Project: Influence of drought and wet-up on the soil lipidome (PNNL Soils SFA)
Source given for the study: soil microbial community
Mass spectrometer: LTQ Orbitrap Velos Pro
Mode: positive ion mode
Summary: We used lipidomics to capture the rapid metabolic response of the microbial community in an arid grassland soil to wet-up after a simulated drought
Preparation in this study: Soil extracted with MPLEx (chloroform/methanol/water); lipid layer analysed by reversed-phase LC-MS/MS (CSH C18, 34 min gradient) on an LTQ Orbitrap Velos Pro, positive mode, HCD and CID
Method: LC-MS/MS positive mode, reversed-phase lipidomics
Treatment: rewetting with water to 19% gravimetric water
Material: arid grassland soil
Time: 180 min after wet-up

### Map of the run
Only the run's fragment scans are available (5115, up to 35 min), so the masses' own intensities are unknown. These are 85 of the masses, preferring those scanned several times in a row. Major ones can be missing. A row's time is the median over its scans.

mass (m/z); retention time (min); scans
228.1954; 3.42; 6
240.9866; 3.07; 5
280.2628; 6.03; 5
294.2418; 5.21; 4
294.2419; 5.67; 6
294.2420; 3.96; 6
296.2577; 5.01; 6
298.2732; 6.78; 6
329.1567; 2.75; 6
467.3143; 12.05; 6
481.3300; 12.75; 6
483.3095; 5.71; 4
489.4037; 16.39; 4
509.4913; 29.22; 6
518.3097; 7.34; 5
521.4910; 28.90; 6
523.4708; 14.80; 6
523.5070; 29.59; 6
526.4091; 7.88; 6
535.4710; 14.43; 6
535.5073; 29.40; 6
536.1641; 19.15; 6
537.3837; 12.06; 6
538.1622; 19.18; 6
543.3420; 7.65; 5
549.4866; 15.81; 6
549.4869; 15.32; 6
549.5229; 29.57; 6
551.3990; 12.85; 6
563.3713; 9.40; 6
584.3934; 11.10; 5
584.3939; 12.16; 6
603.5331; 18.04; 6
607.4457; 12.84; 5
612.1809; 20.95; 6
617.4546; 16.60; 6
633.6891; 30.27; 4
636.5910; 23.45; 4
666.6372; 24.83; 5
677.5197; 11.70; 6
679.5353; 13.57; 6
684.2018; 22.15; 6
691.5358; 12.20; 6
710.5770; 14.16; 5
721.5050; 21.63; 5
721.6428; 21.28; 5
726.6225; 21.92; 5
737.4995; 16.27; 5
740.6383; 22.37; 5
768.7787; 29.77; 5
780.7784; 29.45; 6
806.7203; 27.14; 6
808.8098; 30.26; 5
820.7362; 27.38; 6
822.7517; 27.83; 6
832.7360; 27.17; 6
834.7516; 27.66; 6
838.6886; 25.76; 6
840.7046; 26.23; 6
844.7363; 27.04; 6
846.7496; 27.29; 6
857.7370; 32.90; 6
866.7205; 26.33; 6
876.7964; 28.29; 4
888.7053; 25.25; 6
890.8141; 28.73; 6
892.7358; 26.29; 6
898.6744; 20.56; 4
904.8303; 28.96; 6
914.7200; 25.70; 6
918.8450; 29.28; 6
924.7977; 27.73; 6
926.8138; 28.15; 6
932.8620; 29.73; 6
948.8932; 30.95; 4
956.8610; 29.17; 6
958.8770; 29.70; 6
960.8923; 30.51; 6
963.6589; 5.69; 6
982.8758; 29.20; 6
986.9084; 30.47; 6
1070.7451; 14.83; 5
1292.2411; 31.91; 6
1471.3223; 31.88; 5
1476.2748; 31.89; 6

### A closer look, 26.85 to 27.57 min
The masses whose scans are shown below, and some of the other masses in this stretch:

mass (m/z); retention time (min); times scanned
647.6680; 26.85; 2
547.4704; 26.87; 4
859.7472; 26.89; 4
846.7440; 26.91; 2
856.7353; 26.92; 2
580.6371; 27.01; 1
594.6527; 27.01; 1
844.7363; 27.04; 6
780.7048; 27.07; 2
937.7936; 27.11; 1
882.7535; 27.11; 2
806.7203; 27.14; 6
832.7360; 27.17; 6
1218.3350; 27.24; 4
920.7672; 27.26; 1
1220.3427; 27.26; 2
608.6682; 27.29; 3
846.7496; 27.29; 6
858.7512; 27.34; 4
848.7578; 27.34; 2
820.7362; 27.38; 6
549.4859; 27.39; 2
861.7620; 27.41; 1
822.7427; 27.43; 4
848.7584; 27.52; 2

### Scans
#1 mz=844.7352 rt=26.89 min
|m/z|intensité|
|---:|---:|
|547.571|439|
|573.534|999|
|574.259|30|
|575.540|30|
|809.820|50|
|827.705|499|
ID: Tentative composition C53H98NO6+. A better scan would help confirm this.

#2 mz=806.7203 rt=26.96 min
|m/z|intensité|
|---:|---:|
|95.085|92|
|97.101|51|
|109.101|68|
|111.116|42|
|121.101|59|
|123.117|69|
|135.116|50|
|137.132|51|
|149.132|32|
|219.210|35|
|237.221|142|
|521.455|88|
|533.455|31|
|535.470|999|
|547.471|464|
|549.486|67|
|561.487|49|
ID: Level 3: TG 47:2 | C50H92O6 | [M+NH4]+.
Assigned peaks:
  95.085: C7H11+
  97.101: C7H13+
  109.101: C8H13+
  111.116: C8H15+
  121.101: C9H13+
  123.117: C9H15+
  135.116: C10H15+
  137.132: C10H17+
  237.221: C16H29O+
  521.455: C33H61O4+
  535.470: C34H63O4+
  547.471: C35H63O4+
  549.486: C35H65O4+
  561.487: C36H65O4+

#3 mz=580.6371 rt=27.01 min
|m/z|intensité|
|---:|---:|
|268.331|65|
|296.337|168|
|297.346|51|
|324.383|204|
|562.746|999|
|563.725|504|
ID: Likely inorganic or metal-containing ion.

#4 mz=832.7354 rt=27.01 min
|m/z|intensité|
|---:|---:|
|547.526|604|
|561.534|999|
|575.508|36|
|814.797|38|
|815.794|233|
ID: Tentative composition C52H98NO6+. A better scan would help confirm this.

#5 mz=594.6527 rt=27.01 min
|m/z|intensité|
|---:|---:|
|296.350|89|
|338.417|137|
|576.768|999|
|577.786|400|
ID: Tentative composition C40H84NO+.

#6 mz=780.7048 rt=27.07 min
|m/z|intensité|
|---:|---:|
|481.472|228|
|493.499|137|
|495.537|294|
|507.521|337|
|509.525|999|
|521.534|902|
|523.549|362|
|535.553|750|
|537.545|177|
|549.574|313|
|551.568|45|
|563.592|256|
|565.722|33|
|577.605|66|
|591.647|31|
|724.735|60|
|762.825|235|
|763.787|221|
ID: Tentative composition C48H94NO6+.

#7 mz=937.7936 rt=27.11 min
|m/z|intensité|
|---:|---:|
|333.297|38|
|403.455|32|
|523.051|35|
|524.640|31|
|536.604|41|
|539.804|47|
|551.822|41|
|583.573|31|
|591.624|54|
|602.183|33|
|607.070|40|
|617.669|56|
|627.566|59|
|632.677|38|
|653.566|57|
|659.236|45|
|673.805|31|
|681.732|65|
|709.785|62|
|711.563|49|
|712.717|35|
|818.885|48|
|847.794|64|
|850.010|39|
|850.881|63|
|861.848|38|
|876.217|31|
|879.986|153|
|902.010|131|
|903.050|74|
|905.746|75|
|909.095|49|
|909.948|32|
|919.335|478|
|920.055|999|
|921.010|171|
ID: The ion is C59H105N2O6+. This ion alone may not settle the call.

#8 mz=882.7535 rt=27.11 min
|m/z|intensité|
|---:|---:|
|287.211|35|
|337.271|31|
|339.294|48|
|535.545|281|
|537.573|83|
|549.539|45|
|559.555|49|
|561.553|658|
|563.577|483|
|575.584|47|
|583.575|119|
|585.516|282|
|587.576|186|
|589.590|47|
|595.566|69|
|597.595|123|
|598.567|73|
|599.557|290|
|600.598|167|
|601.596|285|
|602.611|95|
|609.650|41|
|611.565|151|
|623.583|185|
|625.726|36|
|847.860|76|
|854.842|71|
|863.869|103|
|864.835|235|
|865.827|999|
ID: Tentative composition C56H100NO6+.

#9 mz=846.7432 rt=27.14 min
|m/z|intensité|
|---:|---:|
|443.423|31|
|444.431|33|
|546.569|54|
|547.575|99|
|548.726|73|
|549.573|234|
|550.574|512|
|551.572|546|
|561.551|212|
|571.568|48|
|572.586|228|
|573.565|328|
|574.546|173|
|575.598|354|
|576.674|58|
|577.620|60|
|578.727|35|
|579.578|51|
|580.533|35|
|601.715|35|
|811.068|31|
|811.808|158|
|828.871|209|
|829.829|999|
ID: Tentative composition C53H98NO6+. The selected precursor is its M+2 isotope peak.

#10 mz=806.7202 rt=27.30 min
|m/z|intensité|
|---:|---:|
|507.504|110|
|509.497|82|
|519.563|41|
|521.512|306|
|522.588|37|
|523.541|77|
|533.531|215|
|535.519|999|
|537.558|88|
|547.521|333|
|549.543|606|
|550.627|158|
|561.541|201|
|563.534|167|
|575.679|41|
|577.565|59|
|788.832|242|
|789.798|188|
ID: Tentative composition C50H96NO6+.

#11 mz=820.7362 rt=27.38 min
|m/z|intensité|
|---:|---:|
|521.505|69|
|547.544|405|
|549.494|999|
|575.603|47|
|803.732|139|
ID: The ion is C51H98NO6+. A better scan would help confirm this.

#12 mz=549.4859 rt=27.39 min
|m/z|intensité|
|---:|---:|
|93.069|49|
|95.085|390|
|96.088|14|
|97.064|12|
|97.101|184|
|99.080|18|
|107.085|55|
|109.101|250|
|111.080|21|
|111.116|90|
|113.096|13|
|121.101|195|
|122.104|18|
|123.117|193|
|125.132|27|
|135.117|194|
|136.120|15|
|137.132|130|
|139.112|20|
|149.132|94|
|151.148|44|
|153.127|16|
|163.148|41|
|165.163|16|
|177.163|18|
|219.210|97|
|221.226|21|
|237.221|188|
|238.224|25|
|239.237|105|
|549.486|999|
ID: The ion is C35H65O4+. Class: Glycerolipids.
Assigned peaks:
  93.069: C7H9+
  95.085: C7H11+
  97.101: C7H13+
  99.080: C6H11O+
  107.085: C8H11+
  109.101: C8H13+
  111.080: C7H11O+
  111.116: C8H15+
  121.101: C9H13+
  123.117: C9H15+
  125.132: C9H17+
  135.117: C10H15+
  137.132: C10H17+
  139.112: C9H15O+
  149.132: C11H17+
  151.148: C11H19+
  153.127: C10H17O+
  163.148: C12H19+
  165.163: C12H21+
  177.163: C13H21+
  219.210: C16H27+
  221.226: C16H29+
  237.221: C16H29O+
  239.237: C16H31O+
  549.486: precursor

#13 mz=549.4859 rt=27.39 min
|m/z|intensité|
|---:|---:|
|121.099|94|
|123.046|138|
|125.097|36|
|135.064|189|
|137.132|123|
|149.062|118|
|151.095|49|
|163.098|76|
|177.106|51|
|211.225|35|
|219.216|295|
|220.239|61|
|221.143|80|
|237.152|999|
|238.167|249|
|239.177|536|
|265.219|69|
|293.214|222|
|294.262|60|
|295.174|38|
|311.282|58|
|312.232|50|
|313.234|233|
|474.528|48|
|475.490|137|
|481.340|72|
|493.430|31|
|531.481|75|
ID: The ion is C35H65O4+. A better scan would help confirm this.

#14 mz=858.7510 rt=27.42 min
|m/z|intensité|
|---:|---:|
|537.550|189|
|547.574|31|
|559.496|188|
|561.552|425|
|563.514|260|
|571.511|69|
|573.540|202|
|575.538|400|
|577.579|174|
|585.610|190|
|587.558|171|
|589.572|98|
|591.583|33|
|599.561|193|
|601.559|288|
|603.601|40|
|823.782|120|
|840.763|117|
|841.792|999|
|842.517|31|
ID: Tentative composition C54H100NO6+.

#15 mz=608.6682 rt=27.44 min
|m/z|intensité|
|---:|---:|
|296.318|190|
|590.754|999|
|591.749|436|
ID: Tentative composition C41H86NO+.

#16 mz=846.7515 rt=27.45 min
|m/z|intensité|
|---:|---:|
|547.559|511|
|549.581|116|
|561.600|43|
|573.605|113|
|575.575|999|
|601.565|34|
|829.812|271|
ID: C53H100NO6+; most likely C53H96O6 as [M+NH4]+. No structure assigned. A better scan would help confirm this.
Assigned peaks:
  575.575: C39H75O2+

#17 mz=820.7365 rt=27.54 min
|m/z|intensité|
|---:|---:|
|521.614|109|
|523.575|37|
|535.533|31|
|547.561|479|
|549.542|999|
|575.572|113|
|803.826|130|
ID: The ion is C51H98NO6+. A better scan would help confirm this.

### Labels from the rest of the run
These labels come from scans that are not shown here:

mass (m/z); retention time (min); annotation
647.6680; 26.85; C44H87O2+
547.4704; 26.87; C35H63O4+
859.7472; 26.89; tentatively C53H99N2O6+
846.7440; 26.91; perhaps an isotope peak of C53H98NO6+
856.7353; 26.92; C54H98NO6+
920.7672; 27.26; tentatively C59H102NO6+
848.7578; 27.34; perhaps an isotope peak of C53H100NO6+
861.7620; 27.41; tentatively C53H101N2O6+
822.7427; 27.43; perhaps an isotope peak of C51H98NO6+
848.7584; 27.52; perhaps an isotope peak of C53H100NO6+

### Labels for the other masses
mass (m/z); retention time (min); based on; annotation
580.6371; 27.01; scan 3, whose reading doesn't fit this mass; no label
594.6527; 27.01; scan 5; tentatively C40H84NO+
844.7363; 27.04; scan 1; tentatively C53H98NO6+
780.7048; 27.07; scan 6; tentatively C48H94NO6+
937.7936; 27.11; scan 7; probably C59H105N2O6+
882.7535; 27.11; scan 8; tentatively C56H100NO6+
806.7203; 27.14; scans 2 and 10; TG 47:2, C50H92O6 [M+NH4]+
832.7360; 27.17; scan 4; tentatively C52H98NO6+
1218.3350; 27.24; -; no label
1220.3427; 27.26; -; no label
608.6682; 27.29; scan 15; tentatively C41H86NO+
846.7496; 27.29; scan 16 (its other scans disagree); probably C53H96O6 [M+NH4]+
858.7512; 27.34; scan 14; tentatively C54H100NO6+
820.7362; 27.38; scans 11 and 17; probably C51H98NO6+
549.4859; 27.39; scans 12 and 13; C35H65O4+